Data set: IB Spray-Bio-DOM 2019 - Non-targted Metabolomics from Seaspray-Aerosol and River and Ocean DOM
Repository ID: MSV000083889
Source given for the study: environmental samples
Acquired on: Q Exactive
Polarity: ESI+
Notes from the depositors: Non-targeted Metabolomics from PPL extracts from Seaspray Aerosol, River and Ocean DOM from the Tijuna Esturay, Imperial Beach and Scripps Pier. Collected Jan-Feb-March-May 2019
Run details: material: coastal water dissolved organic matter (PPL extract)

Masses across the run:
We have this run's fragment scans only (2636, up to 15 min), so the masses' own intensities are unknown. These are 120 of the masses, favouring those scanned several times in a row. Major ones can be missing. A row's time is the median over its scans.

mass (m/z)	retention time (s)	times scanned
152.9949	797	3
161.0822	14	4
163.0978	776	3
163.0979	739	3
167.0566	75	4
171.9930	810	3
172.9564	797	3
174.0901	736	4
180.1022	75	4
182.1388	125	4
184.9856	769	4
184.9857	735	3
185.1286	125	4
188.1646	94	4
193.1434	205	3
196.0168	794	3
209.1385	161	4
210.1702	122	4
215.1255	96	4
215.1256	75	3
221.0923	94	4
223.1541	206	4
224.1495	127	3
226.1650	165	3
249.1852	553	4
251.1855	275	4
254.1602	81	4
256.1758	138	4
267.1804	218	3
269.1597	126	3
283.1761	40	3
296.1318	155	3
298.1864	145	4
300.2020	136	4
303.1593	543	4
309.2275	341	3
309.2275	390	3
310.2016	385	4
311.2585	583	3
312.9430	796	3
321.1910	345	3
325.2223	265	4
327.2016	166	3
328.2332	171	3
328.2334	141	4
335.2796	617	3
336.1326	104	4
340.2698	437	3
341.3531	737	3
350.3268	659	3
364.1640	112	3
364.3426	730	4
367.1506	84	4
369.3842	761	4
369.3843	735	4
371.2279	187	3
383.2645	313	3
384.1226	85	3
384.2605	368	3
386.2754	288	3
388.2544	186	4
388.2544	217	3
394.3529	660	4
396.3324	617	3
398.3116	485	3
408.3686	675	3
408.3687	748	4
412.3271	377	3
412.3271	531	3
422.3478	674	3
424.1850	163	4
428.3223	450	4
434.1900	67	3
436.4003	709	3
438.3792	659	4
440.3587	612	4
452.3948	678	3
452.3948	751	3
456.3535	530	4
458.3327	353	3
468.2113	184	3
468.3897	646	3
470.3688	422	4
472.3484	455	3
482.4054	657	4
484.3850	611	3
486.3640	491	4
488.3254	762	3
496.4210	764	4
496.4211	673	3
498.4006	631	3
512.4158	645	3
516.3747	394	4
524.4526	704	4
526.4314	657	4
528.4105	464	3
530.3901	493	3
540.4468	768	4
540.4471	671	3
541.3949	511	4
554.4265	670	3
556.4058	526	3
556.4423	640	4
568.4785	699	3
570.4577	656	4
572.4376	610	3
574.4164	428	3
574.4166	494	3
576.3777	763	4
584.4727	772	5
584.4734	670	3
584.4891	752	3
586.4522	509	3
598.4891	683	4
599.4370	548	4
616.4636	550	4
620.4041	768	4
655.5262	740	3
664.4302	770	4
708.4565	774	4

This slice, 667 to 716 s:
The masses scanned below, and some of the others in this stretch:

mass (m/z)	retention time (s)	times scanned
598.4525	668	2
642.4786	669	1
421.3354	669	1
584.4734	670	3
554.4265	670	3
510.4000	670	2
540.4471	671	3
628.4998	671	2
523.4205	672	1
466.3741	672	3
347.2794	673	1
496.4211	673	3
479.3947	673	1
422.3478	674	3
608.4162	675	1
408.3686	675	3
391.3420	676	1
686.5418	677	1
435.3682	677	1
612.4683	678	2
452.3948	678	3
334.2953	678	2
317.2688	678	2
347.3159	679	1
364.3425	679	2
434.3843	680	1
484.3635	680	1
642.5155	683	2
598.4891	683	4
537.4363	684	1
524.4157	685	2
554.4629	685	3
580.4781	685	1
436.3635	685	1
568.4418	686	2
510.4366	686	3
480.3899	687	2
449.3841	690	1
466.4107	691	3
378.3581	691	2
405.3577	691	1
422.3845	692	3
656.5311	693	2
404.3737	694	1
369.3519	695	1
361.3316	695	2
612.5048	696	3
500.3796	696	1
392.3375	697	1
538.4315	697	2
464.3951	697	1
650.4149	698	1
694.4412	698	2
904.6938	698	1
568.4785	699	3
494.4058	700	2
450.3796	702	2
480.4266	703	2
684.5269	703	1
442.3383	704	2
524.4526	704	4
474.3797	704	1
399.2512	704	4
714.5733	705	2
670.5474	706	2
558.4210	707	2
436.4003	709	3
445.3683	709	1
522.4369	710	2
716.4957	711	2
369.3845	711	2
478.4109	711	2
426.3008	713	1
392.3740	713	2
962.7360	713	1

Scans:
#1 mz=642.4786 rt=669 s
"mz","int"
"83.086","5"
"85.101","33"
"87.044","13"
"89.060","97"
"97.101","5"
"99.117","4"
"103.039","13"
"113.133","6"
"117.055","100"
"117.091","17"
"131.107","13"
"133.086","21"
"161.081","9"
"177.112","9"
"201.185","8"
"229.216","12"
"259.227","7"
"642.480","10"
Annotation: Ion C32H68NO11+, likely [M+NH4]+ of C32H64O11; structure open. (p = 1.00).
Peaks: 642.480 precursor; 259.227 C15H31O3+; 229.216 C14H29O2+; 201.185 C12H25O2+; 177.112 C8H17O4+; 161.081 C7H13O4+; 131.107 C7H15O2+; 117.091 C6H13O2+; 117.055 C5H9O3+; 113.133 C8H17+; 103.039 C4H7O3+; 97.101 C7H13+; 89.060 C4H9O2+; 87.044 C4H7O2+; 85.101 C6H13+; 83.086 C6H11+

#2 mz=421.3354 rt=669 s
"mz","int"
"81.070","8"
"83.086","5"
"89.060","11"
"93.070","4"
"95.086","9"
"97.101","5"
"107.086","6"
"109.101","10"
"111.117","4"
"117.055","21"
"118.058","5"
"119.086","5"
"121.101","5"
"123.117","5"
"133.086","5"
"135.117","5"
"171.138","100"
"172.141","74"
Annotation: By mass alone: 171.138 C10H19O2+, 121.101 C9H13+, 119.086 C9H11+, 117.055 C5H9O3+, 109.101 C8H13+, 107.086 C8H11+, 97.101 C7H13+, 95.086 C7H11+, 89.060 C4H9O2+, 83.086 C6H11+, 81.070 C6H9+.

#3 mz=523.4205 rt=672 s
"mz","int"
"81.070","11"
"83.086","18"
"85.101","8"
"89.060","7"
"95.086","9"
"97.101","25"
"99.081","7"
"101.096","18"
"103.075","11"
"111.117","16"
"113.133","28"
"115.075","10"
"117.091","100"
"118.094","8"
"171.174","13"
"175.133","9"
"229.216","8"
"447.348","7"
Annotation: The ion is C28H59O8+. This ion alone may not settle the call. (p = 0.91).
Peaks: 229.216 C14H29O2+; 175.133 C9H19O3+; 171.174 C11H23O+; 117.091 C6H13O2+; 115.075 C6H11O2+; 113.133 C8H17+; 111.117 C8H15+; 103.075 C5H11O2+; 101.096 C6H13O+; 99.081 C6H11O+; 97.101 C7H13+; 95.086 C7H11+; 85.101 C6H13+; 83.086 C6H11+; 81.070 C6H9+

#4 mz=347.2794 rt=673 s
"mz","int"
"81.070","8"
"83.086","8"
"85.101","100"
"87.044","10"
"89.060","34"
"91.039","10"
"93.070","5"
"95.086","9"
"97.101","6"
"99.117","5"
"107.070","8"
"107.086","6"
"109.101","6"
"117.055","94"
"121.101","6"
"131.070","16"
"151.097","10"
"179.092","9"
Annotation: Ion C19H39O5+, likely [M+H]+ of C19H38O5; structure open. (p = 0.93).
Peaks: 179.092 C7H15O5+ (loss of C12H24); 151.097 C6H15O4+ (loss of C13H24O); 131.070 C6H11O3+; 121.101 C9H13+; 117.055 C5H9O3+; 109.101 C8H13+; 107.086 C8H11+; 107.070 C4H11O3+; 99.117 C7H15+; 97.101 C7H13+; 95.086 C7H11+; 93.070 C7H9+; 91.039 C3H7O3+; 87.044 C4H7O2+; 85.101 C6H13+; 83.086 C6H11+; 81.070 C6H9+
Ranked candidates for C19H38O5 [M+H]+: methyl 2-[2-(2-dodecoxyethoxy)ethoxy]acetate, CCCCCCCCCCCCOCCOCCOCC(=O)OC (39%); dodecyl 2-[2-(2-methoxyethoxy)ethoxy]acetate, CCCCCCCCCCCCOC(=O)COCCOCCOC (4%); not listed (57%)

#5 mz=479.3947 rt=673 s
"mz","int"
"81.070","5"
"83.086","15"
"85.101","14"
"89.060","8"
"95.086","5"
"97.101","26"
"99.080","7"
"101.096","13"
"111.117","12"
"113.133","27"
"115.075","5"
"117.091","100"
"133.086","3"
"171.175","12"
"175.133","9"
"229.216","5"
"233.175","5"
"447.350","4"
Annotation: Ion C26H55O7+, likely [M+H]+ of C26H54O7; structure open. (p = 0.98). Class: Organooxygen compounds.
Peaks: 233.175 C12H25O4+; 229.216 C14H29O2+; 175.133 C9H19O3+; 171.175 C11H23O+; 117.091 C6H13O2+; 115.075 C6H11O2+; 113.133 C8H17+; 111.117 C8H15+; 101.096 C6H13O+; 99.080 C6H11O+; 97.101 C7H13+; 95.086 C7H11+; 85.101 C6H13+; 83.086 C6H11+; 81.070 C6H9+
Ranked candidates for C26H54O7 [M+H]+: CCCCCCCCOC(C)COC(C)COC(C)COC(C)COC(C)COC(C)CO (18%); CCCCCCCCOCC(C)OCC(C)OCC(C)OCC(C)OCC(C)OCC(C)O (in silico) (9%); not listed (73%)

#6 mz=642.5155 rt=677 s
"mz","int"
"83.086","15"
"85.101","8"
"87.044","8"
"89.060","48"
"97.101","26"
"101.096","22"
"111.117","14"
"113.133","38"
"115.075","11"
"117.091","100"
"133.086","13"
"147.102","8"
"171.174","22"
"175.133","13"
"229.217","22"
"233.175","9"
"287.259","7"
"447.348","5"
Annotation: Ion C33H72NO10+, likely [M+NH4]+ of C33H68O10; structure open. (p = 0.98). Class: Organooxygen compounds.
Peaks: 287.259 C17H35O3+; 233.175 C12H25O4+; 229.217 C14H29O2+; 175.133 C9H19O3+; 171.174 C11H23O+; 147.102 C7H15O3+; 117.091 C6H13O2+; 115.075 C6H11O2+; 113.133 C8H17+; 111.117 C8H15+; 101.096 C6H13O+; 97.101 C7H13+; 89.060 C4H9O2+; 87.044 C4H7O2+; 85.101 C6H13+; 83.086 C6H11+
Ranked candidates for C33H68O10 [M+NH4]+: CCCCCCCCOCC(C)OCC(C)OCC(C)OCC(C)OCC(C)OCC(C)OCC(C)OCCOCCO (in silico) (17%); not listed (83%)

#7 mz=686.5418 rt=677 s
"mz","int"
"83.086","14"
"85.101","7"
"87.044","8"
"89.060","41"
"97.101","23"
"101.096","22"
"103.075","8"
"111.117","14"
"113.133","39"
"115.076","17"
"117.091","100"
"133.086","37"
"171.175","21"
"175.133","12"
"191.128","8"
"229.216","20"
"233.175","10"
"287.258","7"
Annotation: Ion C35H76NO11+, likely [M+NH4]+ of C35H72O11; structure open. (p = 0.96).
Peaks: 287.258 C17H35O3+; 233.175 C12H25O4+; 229.216 C14H29O2+; 191.128 C9H19O4+; 175.133 C9H19O3+; 171.175 C11H23O+; 117.091 C6H13O2+; 115.076 C6H11O2+; 113.133 C8H17+; 111.117 C8H15+; 103.075 C5H11O2+; 101.096 C6H13O+; 97.101 C7H13+; 89.060 C4H9O2+; 87.044 C4H7O2+; 85.101 C6H13+; 83.086 C6H11+
Ranked candidates for C35H72O11 [M+NH4]+: CCCCCCCCOCC(C)OCC(C)OCC(C)OCC(C)OCC(C)OCC(C)OCC(C)OCCOCCOCCO (in silico) (12%); not listed (88%)

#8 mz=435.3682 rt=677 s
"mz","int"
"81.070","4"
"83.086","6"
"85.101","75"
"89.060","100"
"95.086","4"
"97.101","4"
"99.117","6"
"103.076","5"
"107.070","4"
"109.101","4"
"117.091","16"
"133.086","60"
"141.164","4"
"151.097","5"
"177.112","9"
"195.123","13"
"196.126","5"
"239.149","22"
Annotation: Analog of Laureth-5 (CCCCCCCCCCCCOCCOCCOCCOCCOCCO); mass difference +28.0313, +C2H4. That gives C24H50O6 ([M+H]+). The formula is firmer than the structure.
Peaks: 239.149 C10H23O6+ (loss of C14H28); 195.123 C8H19O5+; 151.097 C6H15O4+; 141.164 C10H21+; 117.091 C6H13O2+; 99.117 C7H15+; 97.101 C7H13+; 85.101 C6H13+; 83.086 C6H11+

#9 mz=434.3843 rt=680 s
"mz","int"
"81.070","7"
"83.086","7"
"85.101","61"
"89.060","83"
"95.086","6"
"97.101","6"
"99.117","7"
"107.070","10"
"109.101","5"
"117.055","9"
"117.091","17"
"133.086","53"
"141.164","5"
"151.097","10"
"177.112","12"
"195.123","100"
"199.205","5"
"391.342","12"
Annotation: The ion is C24H52NO5+. (p = 0.99).
Peaks: 391.342 C22H47O5+ (loss of C2H5N); 199.205 C13H27O+; 195.123 C8H19O5+; 151.097 C6H15O4+; 141.164 C10H21+; 117.091 C6H13O2+; 117.055 C5H9O3+; 109.101 C8H13+; 107.070 C4H11O3+; 99.117 C7H15+; 97.101 C7H13+; 95.086 C7H11+; 85.101 C6H13+; 83.086 C6H11+; 81.070 C6H9+

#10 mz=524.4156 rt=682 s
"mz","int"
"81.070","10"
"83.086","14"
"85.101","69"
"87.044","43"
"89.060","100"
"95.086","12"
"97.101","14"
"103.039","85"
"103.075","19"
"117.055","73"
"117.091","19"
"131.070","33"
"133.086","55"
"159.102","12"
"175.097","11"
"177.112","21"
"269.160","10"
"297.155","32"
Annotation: Ion C27H58NO8+, likely [M+NH4]+ of C27H54O8; structure open. (p = 0.97).
Peaks: 297.155 C12H25O8+; 269.160 C11H25O7+; 175.097 C8H15O4+; 159.102 C8H15O3+; 131.070 C6H11O3+; 117.091 C6H13O2+; 117.055 C5H9O3+; 103.075 C5H11O2+; 103.039 C4H7O3+; 97.101 C7H13+; 95.086 C7H11+; 87.044 C4H7O2+; 85.101 C6H13+; 83.086 C6H11+; 81.070 C6H9+
Ranked candidates for C27H54O8 [M+NH4]+: CCCCCCCCCCCCCOCCOCCOCCOCCOCCOCCC(=O)OC (10%); not listed (90%)

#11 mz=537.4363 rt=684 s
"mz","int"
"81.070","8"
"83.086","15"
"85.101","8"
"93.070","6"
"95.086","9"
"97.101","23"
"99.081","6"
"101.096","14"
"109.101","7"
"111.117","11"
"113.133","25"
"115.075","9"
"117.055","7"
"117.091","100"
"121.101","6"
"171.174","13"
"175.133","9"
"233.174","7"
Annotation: Ion C29H61O8+, likely [M+H]+ of C29H60O8; structure open. (p = 0.93). Class: Organooxygen compounds.
Peaks: 233.174 C12H25O4+; 175.133 C9H19O3+; 171.174 C11H23O+; 121.101 C9H13+; 117.091 C6H13O2+; 117.055 C5H9O3+; 115.075 C6H11O2+; 113.133 C8H17+; 111.117 C8H15+; 109.101 C8H13+; 101.096 C6H13O+; 99.081 C6H11O+; 97.101 C7H13+; 95.086 C7H11+; 93.070 C7H9+; 85.101 C6H13+; 83.086 C6H11+; 81.070 C6H9+
Ranked candidates for C29H60O8 [M+H]+: CCCCCCCCOCC(C)OCC(C)OCC(C)OCC(C)OCC(C)OCC(C)OCC(C)O (in silico) (13%); not listed (87%)

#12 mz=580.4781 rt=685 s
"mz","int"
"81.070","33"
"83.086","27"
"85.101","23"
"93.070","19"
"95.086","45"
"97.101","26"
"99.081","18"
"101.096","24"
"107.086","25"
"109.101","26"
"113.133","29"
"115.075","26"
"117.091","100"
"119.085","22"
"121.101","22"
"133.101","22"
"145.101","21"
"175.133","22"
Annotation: Ion formula probably C31H66NO8+. This ion alone may not settle the call. (p = 0.86).
Peaks: 175.133 C9H19O3+; 145.101 C11H13+; 121.101 C9H13+; 119.085 C9H11+; 117.091 C6H13O2+; 115.075 C6H11O2+; 113.133 C8H17+; 109.101 C8H13+; 107.086 C8H11+; 101.096 C6H13O+; 99.081 C6H11O+; 97.101 C7H13+; 95.086 C7H11+; 93.070 C7H9+; 85.101 C6H13+; 83.086 C6H11+; 81.070 C6H9+

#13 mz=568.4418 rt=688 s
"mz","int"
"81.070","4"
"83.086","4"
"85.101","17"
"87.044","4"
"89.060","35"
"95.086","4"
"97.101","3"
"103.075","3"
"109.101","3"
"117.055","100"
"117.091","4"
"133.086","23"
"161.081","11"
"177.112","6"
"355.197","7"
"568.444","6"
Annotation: Ion C29H62NO9+, likely [M+NH4]+ of C29H58O9; structure open. (p = 0.96).
Peaks: 568.444 precursor; 355.197 C15H31O9+; 177.112 C8H17O4+; 161.081 C7H13O4+; 117.055 C5H9O3+; 89.060 C4H9O2+; 87.044 C4H7O2+; 85.101 C6H13+; 83.086 C6H11+; 81.070 C6H9+
Ranked candidates for C29H58O9 [M+NH4]+: CCCCCCCCCCCCCCOCCOCCOCCOCCOCCOCCOCC(=O)OC (in silico) (21%); not listed (79%)

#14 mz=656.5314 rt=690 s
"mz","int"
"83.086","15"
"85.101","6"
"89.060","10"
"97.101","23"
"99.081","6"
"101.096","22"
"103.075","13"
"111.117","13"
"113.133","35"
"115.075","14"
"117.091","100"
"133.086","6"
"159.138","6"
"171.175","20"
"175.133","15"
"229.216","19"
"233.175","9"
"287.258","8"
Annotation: Ion C34H74NO10+, likely [M+NH4]+ of C34H70O10; structure open. (p = 0.94).
Peaks: 287.258 C17H35O3+; 233.175 C12H25O4+; 229.216 C14H29O2+; 175.133 C9H19O3+; 171.175 C11H23O+; 159.138 C9H19O2+; 117.091 C6H13O2+; 115.075 C6H11O2+; 113.133 C8H17+; 111.117 C8H15+; 103.075 C5H11O2+; 101.096 C6H13O+; 99.081 C6H11O+; 97.101 C7H13+; 85.101 C6H13+; 83.086 C6H11+

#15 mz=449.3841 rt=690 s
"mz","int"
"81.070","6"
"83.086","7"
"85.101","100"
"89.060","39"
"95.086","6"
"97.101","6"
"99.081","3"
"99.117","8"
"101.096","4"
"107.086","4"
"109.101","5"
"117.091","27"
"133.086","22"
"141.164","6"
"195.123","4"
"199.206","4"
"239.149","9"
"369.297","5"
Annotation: Ion C25H53O6+, likely [M+H]+ of C25H52O6; structure open. (p = 0.93).
Peaks: 239.149 C10H23O6+; 199.206 C13H27O+; 141.164 C10H21+; 117.091 C6H13O2+; 109.101 C8H13+; 107.086 C8H11+; 99.117 C7H15+; 97.101 C7H13+; 95.086 C7H11+; 85.101 C6H13+; 83.086 C6H11+; 81.070 C6H9+
Ranked candidates for C25H52O6 [M+H]+: CCCCCCCCCCOCC(C)OCC(C)OCC(C)OCC(C)OCC(C)O (in silico) (10%); CCCCCCCCCCOC(C)COC(C)COC(C)COC(C)COC(C)CO (9%); CC(C)CCCC(C)CCCC(C)CCOCCOCCOCCOCCOCCO (3%); not listed (78%)

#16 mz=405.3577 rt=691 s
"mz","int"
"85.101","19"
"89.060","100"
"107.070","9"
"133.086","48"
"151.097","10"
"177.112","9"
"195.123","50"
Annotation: Ion C23H49O5+, likely [M+H]+ of C23H48O5; structure open. (p = 0.96). Class: Organooxygen compounds.
Peaks: 195.123 C8H19O5+; 151.097 C6H15O4+; 107.070 C4H11O3+; 85.101 C6H13+

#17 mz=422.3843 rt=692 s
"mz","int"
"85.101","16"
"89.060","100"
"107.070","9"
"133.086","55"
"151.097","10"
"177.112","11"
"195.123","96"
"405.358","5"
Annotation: Comes out with scan 16, and the two masses fit one molecule, C23H48O5, as [M+H]+ there and [M+NH4]+ here. Tentatively 2-[2-[2-(2-pentadecoxyethoxy)ethoxy]ethoxy]ethanol, CCCCCCCCCCCCCCCOCCOCCOCCOCCO or a related isomer (C23H48O5, [M+NH4]+). (p = 0.51). Class: Organooxygen compounds.
Peaks: 405.358 C23H49O5+ (loss of NH3); 195.123 C8H19O5+; 151.097 C6H15O4+; 107.070 C4H11O3+; 85.101 C6H13+

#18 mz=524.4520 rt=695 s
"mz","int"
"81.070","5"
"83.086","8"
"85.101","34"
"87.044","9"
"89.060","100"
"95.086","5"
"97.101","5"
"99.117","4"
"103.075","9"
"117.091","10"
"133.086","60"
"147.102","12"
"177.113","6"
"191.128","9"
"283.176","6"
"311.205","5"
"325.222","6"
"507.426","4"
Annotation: Ion C28H62NO7+, likely [M+NH4]+ of C28H58O7; structure open. (p = 0.90).
Peaks: 507.426 C28H59O7+ (loss of NH3); 325.222 C15H33O7+ (loss of C13H29N); 283.176 C12H27O7+; 191.128 C9H19O4+; 147.102 C7H15O3+; 117.091 C6H13O2+; 103.075 C5H11O2+; 99.117 C7H15+; 97.101 C7H13+; 95.086 C7H11+; 87.044 C4H7O2+; 85.101 C6H13+; 83.086 C6H11+; 81.070 C6H9+
Ranked candidates for C28H58O7 [M+NH4]+: CCCCCCCCCCCCCCCCOCCOCCOCCOCCOCCOCCO (26%); not listed (74%)

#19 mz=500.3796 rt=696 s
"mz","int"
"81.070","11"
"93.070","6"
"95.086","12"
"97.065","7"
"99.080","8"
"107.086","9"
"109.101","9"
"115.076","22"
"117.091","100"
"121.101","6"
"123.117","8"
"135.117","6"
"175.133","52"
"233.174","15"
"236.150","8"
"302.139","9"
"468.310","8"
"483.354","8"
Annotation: [M+NH4]+ of C24H50O9; probably PPG (8), CC(O)COC(C)COC(C)COC(C)COC(C)COC(C)COC(C)COC(C)CO or a near isomer. (p = 0.78). Class: Organooxygen compounds.
Peaks: 483.354 C24H51O9+ (loss of NH3); 236.150 C10H22NO5+; 233.174 C12H25O4+; 175.133 C9H19O3+; 135.117 C10H15+; 123.117 C9H15+; 121.101 C9H13+; 117.091 C6H13O2+; 115.076 C6H11O2+; 109.101 C8H13+; 107.086 C8H11+; 99.080 C6H11O+; 97.065 C6H9O+; 95.086 C7H11+; 93.070 C7H9+; 81.070 C6H9+
Ranked candidates for C24H50O9 [M+NH4]+: PPG (8), CC(O)COC(C)COC(C)COC(C)COC(C)COC(C)COC(C)COC(C)CO (20%); not listed (80%)

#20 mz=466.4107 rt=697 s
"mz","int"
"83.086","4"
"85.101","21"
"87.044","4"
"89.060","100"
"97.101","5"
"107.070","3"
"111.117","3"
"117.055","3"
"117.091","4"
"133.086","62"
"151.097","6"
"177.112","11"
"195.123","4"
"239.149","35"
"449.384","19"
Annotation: Appears at about the same time as scan 15, and the two masses fit one molecule, C25H52O6, as [M+H]+ there and [M+NH4]+ here. Tentatively CCCCCCCCCCCCCCCOCCOCCOCCOCCOCCO or a related isomer (C25H52O6, [M+NH4]+). (p = 0.53).
Peaks: 449.384 C25H53O6+ (loss of NH3); 239.149 C10H23O6+; 151.097 C6H15O4+; 117.091 C6H13O2+; 97.101 C7H13+; 87.044 C4H7O2+; 85.101 C6H13+; 83.086 C6H11+

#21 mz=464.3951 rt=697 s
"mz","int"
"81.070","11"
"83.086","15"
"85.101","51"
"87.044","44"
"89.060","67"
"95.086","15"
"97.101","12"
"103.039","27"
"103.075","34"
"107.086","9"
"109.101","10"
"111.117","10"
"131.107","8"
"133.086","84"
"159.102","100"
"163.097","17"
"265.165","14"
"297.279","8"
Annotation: Ion C25H54NO6+, likely [M+NH4]+ of C25H50O6; structure open. (p = 0.97).
Peaks: 265.165 C12H25O6+ (loss of C13H29N); 163.097 C7H15O4+; 159.102 C8H15O3+; 131.107 C7H15O2+; 111.117 C8H15+; 109.101 C8H13+; 107.086 C8H11+; 103.075 C5H11O2+; 103.039 C4H7O3+; 97.101 C7H13+; 95.086 C7H11+; 87.044 C4H7O2+; 85.101 C6H13+; 83.086 C6H11+; 81.070 C6H9+
Ranked candidates for C25H50O6 [M+NH4]+: CCCCCCCCCCCCCOCCOCCOCCOCC(=O)OCCCC (in silico) (10%); not listed (90%)

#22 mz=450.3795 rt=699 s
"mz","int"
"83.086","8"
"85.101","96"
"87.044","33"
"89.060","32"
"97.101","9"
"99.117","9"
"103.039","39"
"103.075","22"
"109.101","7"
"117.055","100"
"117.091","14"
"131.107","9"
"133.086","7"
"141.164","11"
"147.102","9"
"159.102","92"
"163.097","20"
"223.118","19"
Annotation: Ion C24H52NO6+, likely [M+NH4]+ of C24H48O6; structure open. (p = 0.96).
Peaks: 223.118 C9H19O6+; 163.097 C7H15O4+; 159.102 C8H15O3+; 147.102 C7H15O3+; 141.164 C10H21+; 131.107 C7H15O2+; 117.091 C6H13O2+; 117.055 C5H9O3+; 109.101 C8H13+; 103.075 C5H11O2+; 103.039 C4H7O3+; 99.117 C7H15+; 97.101 C7H13+; 87.044 C4H7O2+; 85.101 C6H13+; 83.086 C6H11+

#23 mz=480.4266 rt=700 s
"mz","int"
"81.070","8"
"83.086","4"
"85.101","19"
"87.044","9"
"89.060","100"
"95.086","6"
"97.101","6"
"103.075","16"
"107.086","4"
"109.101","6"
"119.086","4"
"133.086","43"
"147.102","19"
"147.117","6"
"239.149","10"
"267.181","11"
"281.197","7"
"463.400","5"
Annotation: Ion C26H58NO6+, likely [M+NH4]+ of C26H54O6; structure open. (p = 0.94).
Peaks: 463.400 C26H55O6+ (loss of NH3); 281.197 C13H29O6+ (loss of C13H29N); 267.181 C12H27O6+; 239.149 C10H23O6+; 147.117 C11H15+; 147.102 C7H15O3+; 109.101 C8H13+; 107.086 C8H11+; 103.075 C5H11O2+; 97.101 C7H13+; 95.086 C7H11+; 87.044 C4H7O2+; 85.101 C6H13+; 83.086 C6H11+; 81.070 C6H9+
Ranked candidates for C26H54O6 [M+NH4]+: CCCCCCCCCCCCCCOCC(C)OCC(C)OCCOCCOCCO (21%); 2-[2-[2-[2-(2-hexadecoxyethoxy)ethoxy]ethoxy]ethoxy]ethanol, CCCCCCCCCCCCCCCCOCCOCCOCCOCCOCCO (4%); not listed (75%)

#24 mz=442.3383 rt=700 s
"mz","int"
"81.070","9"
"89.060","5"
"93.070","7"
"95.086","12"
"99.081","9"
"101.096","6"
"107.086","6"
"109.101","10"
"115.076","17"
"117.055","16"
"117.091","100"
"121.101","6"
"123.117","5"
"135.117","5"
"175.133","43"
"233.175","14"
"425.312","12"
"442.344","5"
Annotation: [M+NH4]+ of C21H44O8; probably PPG (7), CC(O)COC(C)COC(C)COC(C)COC(C)COC(C)COC(C)CO or a near isomer. (p = 0.81).
Peaks: 425.312 C21H45O8+ (loss of NH3); 233.175 C12H25O4+; 175.133 C9H19O3+; 135.117 C10H15+; 123.117 C9H15+; 121.101 C9H13+; 117.091 C6H13O2+; 117.055 C5H9O3+; 115.076 C6H11O2+; 109.101 C8H13+; 107.086 C8H11+; 101.096 C6H13O+; 99.081 C6H11O+; 95.086 C7H11+; 93.070 C7H9+; 89.060 C4H9O2+; 81.070 C6H9+
Ranked candidates for C21H44O8 [M+NH4]+: PPG (7), CC(O)COC(C)COC(C)COC(C)COC(C)COC(C)COC(C)CO (35%); CC(O)COCC(C)OCC(C)OCC(C)OCC(C)OCC(C)OCC(C)O (4%); not listed (61%)

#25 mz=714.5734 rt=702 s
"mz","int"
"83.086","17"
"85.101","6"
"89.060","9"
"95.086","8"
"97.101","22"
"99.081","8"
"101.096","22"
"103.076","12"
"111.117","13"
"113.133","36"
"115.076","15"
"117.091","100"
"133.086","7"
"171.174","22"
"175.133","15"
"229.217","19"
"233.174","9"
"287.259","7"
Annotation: Ion C37H80NO11+, likely [M+NH4]+ of C37H76O11; structure open. (p = 0.90). Class: Organooxygen compounds.
Peaks: 287.259 C17H35O3+; 229.217 C14H29O2+; 175.133 C9H19O3+; 171.174 C11H23O+; 117.091 C6H13O2+; 115.076 C6H11O2+; 113.133 C8H17+; 111.117 C8H15+; 103.076 C5H11O2+; 101.096 C6H13O+; 99.081 C6H11O+; 97.101 C7H13+; 95.086 C7H11+; 85.101 C6H13+; 83.086 C6H11+

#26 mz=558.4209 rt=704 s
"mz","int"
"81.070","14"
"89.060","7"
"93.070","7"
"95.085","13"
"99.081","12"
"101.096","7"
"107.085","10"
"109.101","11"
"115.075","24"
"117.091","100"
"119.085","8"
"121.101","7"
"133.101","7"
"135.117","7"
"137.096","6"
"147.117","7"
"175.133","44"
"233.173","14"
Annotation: Likely PPG (9), CC(O)COC(C)COC(C)COC(C)COC(C)COC(C)COC(C)COC(C)COC(C)CO (C27H56O10, [M+NH4]+). (p = 0.78).
Peaks: 175.133 C9H19O3+; 147.117 C11H15+; 137.096 C9H13O+; 135.117 C10H15+; 121.101 C9H13+; 119.085 C9H11+; 117.091 C6H13O2+; 115.075 C6H11O2+; 109.101 C8H13+; 107.085 C8H11+; 101.096 C6H13O+; 99.081 C6H11O+; 95.085 C7H11+; 93.070 C7H9+; 89.060 C4H9O2+ (piece *COC(C)CO); 81.070 C6H9+
Ranked candidates for C27H56O10 [M+NH4]+: PPG (9), CC(O)COC(C)COC(C)COC(C)COC(C)COC(C)COC(C)COC(C)COC(C)CO (78%); not listed (22%)

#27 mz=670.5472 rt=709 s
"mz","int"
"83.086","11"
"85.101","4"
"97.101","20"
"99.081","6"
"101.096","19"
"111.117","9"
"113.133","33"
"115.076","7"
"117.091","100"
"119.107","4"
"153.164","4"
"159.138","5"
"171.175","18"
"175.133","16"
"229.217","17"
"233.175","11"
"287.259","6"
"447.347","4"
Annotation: Ion C35H76NO10+, likely [M+NH4]+ of C35H72O10; structure open. (p = 0.94). Class: Organooxygen compounds.
Peaks: 287.259 C17H35O3+; 233.175 C12H25O4+; 229.217 C14H29O2+; 175.133 C9H19O3+; 171.175 C11H23O+; 159.138 C9H19O2+; 153.164 C11H21+; 117.091 C6H13O2+; 115.076 C6H11O2+; 113.133 C8H17+; 111.117 C8H15+; 101.096 C6H13O+; 99.081 C6H11O+; 97.101 C7H13+; 85.101 C6H13+; 83.086 C6H11+
Ranked candidates for C35H72O10 [M+NH4]+: CCCCCCCCOCC(C)OCC(C)OCC(C)OCC(C)OCC(C)OCC(C)OCC(C)OCC(C)OCC(C)O (in silico) (14%); not listed (86%)

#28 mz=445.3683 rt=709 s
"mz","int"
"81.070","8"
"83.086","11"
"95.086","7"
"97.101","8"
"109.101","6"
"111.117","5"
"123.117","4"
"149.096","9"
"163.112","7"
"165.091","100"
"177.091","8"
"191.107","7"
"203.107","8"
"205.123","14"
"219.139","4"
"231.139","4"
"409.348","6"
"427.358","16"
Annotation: The ion is C29H49O3+. (p = 1.00).
Peaks: 427.358 C29H47O2+ (loss of H2O); 409.348 C29H45O+ (loss of 2 H2O); 231.139 C15H19O2+; 205.123 C13H17O2+; 203.107 C13H15O2+; 191.107 C12H15O2+; 177.091 C11H13O2+; 165.091 C10H13O2+; 163.112 C11H15O+; 149.096 C10H13O+; 111.117 C8H15+; 109.101 C8H13+; 97.101 C7H13+; 95.086 C7H11+; 83.086 C6H11+; 81.070 C6H9+

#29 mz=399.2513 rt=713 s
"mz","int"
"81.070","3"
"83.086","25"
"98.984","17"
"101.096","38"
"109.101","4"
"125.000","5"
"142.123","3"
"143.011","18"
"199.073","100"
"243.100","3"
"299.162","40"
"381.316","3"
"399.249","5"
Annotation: Level 3: C18H39O7P | [M+H]+ | Tri(butoxyethyl)phosphate or isomer | CCCCOCCOP(=O)(OCCOCCCC)OCCOCCCC.
Peaks: 399.249 precursor; 299.162 C12H28O6P+ (loss of C6H12O); 243.100 C8H20O6P+ (loss of C10H20O); 199.073 C6H16O5P+; 143.011 C2H8O5P+; 125.000 C2H6O4P+; 101.096 C6H13O+; 98.984 H4O4P+; 83.086 C6H11+

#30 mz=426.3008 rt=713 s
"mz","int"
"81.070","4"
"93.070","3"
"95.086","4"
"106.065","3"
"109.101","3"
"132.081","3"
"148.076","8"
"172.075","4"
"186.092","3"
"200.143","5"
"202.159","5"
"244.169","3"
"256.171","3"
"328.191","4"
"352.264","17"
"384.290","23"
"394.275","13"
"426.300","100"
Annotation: Ion C27H40NO3+, likely [M+H]+ of C27H39NO3; structure open. (p = 0.75).
Peaks: 426.300 precursor; 394.275 C26H36NO2+ (loss of CH4O); 384.290 C25H38NO2+ (loss of C2H2O); 352.264 C24H34NO+ (loss of C3H6O2); 328.191 C20H26NO3+ (loss of C7H14); 256.171 C17H22NO+ (loss of C10H18O2); 244.169 C16H22NO+ (loss of C11H18O2); 202.159 C14H20N+; 200.143 C14H18N+; 186.092 C12H12NO+; 172.075 C11H10NO+; 148.076 C9H10NO+; 132.081 C9H10N+; 109.101 C8H13+; 106.065 C7H8N+; 95.086 C7H11+; 93.070 C7H9+; 81.070 C6H9+

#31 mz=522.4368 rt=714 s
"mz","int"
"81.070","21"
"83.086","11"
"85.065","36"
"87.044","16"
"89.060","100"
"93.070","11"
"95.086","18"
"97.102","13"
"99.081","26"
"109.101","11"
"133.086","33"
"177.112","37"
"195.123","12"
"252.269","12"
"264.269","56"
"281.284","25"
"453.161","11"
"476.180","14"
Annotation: The ion is C28H60NO7+. (p = 0.92).
Peaks: 281.284 C19H37O+; 264.269 C18H34N+; 252.269 C17H34N+; 195.123 C8H19O5+; 109.101 C8H13+; 99.081 C6H11O+; 97.102 C7H13+; 95.086 C7H11+; 93.070 C7H9+; 87.044 C4H7O2+; 85.065 C5H9O+; 83.086 C6H11+; 81.070 C6H9+

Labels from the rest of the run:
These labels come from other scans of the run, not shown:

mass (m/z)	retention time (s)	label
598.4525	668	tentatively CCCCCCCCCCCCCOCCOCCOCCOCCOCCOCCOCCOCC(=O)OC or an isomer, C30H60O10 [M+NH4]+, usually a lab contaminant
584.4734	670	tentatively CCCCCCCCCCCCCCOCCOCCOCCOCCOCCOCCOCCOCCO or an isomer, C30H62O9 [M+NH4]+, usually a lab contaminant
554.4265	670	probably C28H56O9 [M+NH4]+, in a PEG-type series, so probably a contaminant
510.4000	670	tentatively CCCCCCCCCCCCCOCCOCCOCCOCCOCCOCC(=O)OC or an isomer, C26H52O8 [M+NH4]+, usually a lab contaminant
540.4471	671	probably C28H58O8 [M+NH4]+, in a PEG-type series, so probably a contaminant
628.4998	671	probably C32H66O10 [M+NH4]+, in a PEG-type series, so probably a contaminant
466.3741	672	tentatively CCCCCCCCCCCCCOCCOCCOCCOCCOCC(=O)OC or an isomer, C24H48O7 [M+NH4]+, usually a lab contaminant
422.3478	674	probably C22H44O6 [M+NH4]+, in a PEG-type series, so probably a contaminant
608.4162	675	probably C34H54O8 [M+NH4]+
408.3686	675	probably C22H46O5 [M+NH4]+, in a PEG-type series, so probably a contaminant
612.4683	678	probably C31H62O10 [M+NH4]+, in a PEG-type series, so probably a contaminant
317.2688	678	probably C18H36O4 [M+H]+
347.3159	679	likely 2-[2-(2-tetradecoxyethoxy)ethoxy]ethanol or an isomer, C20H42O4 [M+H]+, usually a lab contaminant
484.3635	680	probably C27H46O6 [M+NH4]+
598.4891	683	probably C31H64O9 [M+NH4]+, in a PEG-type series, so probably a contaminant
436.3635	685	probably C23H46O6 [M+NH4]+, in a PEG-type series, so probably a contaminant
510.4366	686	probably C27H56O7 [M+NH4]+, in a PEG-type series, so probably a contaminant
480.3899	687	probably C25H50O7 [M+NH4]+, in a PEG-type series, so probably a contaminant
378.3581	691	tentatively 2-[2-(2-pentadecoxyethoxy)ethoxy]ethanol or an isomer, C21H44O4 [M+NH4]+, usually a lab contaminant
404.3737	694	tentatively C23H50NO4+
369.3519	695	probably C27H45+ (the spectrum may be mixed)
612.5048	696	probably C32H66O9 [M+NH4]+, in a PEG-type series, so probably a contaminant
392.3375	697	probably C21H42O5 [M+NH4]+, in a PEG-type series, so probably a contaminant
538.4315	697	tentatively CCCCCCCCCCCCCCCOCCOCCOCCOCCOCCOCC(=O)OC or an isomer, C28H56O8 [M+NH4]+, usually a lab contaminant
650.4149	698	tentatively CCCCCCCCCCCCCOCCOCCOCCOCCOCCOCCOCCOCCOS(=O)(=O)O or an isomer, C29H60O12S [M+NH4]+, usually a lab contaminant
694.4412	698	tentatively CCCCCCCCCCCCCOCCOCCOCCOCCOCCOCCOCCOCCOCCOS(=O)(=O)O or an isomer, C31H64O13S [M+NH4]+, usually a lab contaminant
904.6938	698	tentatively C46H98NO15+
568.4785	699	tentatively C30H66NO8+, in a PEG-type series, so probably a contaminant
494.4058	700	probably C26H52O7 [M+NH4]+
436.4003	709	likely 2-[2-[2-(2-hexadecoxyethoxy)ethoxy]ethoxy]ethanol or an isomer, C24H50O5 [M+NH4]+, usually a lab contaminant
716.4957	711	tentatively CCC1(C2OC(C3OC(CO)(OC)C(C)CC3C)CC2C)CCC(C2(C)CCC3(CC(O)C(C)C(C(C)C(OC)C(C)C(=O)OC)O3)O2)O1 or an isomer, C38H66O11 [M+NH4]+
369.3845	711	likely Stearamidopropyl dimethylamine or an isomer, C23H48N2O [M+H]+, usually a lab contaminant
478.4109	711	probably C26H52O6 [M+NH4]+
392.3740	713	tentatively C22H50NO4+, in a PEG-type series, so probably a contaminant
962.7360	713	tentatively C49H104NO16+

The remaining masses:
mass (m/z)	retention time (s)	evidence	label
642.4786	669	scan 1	probably C32H64O11 [M+NH4]+, in a PEG-type series, so probably a contaminant
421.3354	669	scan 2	unknown
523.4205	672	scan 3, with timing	probably [M+H]+ of the molecule that gives 540.4471 (C28H58O8), in a PEG-type series, so probably a contaminant
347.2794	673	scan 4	probably C19H38O5 [M+H]+
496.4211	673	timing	probably [M+NH4]+ of the molecule that gives 479.3947 (C26H54O7), in a PEG-type series, so probably a contaminant
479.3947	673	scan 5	probably C26H54O7 [M+H]+, in a PEG-type series, so probably a contaminant
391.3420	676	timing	probably [M+H]+ of the molecule that gives 408.3686 (C22H46O5), in a PEG-type series, so probably a contaminant
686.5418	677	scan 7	probably C35H72O11 [M+NH4]+, in a PEG-type series, so probably a contaminant
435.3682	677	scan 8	probably C24H50O6 [M+H]+, in a PEG-type series, so probably a contaminant
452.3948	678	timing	probably [M+NH4]+ of the molecule that gives 435.3682 (C24H50O6), in a PEG-type series, so probably a contaminant
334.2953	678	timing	probably [M+NH4]+ of the molecule that gives 317.2688 (C18H36O4)
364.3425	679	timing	probably [M+NH4]+ of the molecule that gives 347.3159 (likely 2-[2-(2-tetradecoxyethoxy)ethoxy]ethanol or an isomer), usually a lab contaminant
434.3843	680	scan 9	C24H52NO5+
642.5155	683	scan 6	probably C33H68O10 [M+NH4]+, in a PEG-type series, so probably a contaminant
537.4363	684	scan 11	probably C29H60O8 [M+H]+
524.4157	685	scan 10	probably C27H54O8 [M+NH4]+, in a PEG-type series, so probably a contaminant
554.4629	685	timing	probably [M+NH4]+ of the molecule that gives 537.4363 (C29H60O8)
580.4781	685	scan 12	tentatively C31H66NO8+
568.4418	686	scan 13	probably C29H58O9 [M+NH4]+, in a PEG-type series, so probably a contaminant
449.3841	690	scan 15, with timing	probably [M+H]+ of the molecule that gives 466.4107 (tentatively CCCCCCCCCCCCCCCOCCOCCOCCOCCOCCO or an isomer), usually a lab contaminant
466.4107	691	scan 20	tentatively CCCCCCCCCCCCCCCOCCOCCOCCOCCOCCO or an isomer, C25H52O6 [M+NH4]+, usually a lab contaminant
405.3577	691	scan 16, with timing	probably [M+H]+ of the molecule that gives 422.3845 (C23H48O5), usually a lab contaminant
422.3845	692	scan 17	tentatively 2-[2-[2-(2-pentadecoxyethoxy)ethoxy]ethoxy]ethanol or an isomer, C23H48O5 [M+NH4]+, usually a lab contaminant
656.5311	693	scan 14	probably C34H70O10 [M+NH4]+, in a PEG-type series, so probably a contaminant
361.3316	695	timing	probably [M+H]+ of the molecule that gives 378.3581 (tentatively 2-[2-(2-pentadecoxyethoxy)ethoxy]ethanol or an isomer), usually a lab contaminant
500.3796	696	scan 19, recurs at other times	likely PPG (8) or an isomer, C24H50O9 [M+NH4]+, usually a lab contaminant (perhaps background, or a peak's tail)
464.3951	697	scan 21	probably C25H50O6 [M+NH4]+
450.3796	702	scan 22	probably C24H48O6 [M+NH4]+
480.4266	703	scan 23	probably C26H54O6 [M+NH4]+, in a PEG-type series, so probably a contaminant
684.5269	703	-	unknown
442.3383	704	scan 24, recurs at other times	likely PPG (7) or an isomer, C21H44O8 [M+NH4]+, usually a lab contaminant (perhaps background, or a peak's tail)
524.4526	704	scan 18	probably C28H58O7 [M+NH4]+, in a PEG-type series, so probably a contaminant
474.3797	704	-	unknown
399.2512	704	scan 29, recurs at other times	tentatively Tri(butoxyethyl)phosphate or an isomer, C18H39O7P [M+H]+, usually a lab contaminant (perhaps background, or a peak's tail)
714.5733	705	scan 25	probably C37H76O11 [M+NH4]+
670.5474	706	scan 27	probably C35H72O10 [M+NH4]+
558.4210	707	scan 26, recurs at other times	likely PPG (9), C27H56O10 [M+NH4]+, usually a lab contaminant (perhaps background, or a peak's tail)
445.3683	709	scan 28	C29H49O3+
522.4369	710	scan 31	C28H60NO7+
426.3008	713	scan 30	probably C27H39NO3 [M+H]+

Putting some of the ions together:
- At 671 s, 2 masses probably come from one molecule, C28H58O8, in a PEG-type series, so probably a contaminant: 540.4471 [M+NH4]+ and 523.4205 [M+H]+.
- At 673 s, 2 masses probably come from one molecule, C26H54O7, in a PEG-type series, so probably a contaminant: 479.3947 [M+H]+ and 496.4211 [M+NH4]+.
- At 675 s, 2 masses probably come from one molecule, C22H46O5, in a PEG-type series, so probably a contaminant: 408.3686 [M+NH4]+ and 391.3420 [M+H]+.
- At 677 s, 2 masses probably come from one molecule, C24H50O6, in a PEG-type series, so probably a contaminant: 435.3682 [M+H]+ and 452.3948 [M+NH4]+.
- At 678 s, 2 masses probably come from one molecule, C18H36O4: 317.2688 [M+H]+ and 334.2953 [M+NH4]+.
- At 679 s, 2 masses probably come from one molecule, likely 2-[2-(2-tetradecoxyethoxy)ethoxy]ethanol or an isomer (C20H42O4), usually a lab contaminant: 347.3159 [M+H]+ and 364.3425 [M+NH4]+.
- At 684 s, 2 masses probably come from one molecule, C29H60O8: 537.4363 [M+H]+ and 554.4629 [M+NH4]+.
- At 691 s, 2 masses probably come from one molecule, tentatively CCCCCCCCCCCCCCCOCCOCCOCCOCCOCCO or an isomer (C25H52O6), usually a lab contaminant: 466.4107 [M+NH4]+ and 449.3841 [M+H]+.
- At 691 s, 2 masses probably come from one molecule, tentatively 2-[2-(2-pentadecoxyethoxy)ethoxy]ethanol or an isomer (C21H44O4), usually a lab contaminant: 378.3581 [M+NH4]+ and 361.3316 [M+H]+.
- At 692 s, 2 masses probably come from one molecule, tentatively 2-[2-[2-(2-pentadecoxyethoxy)ethoxy]ethoxy]ethanol or an isomer (C23H48O5), usually a lab contaminant: 422.3845 [M+NH4]+ and 405.3577 [M+H]+.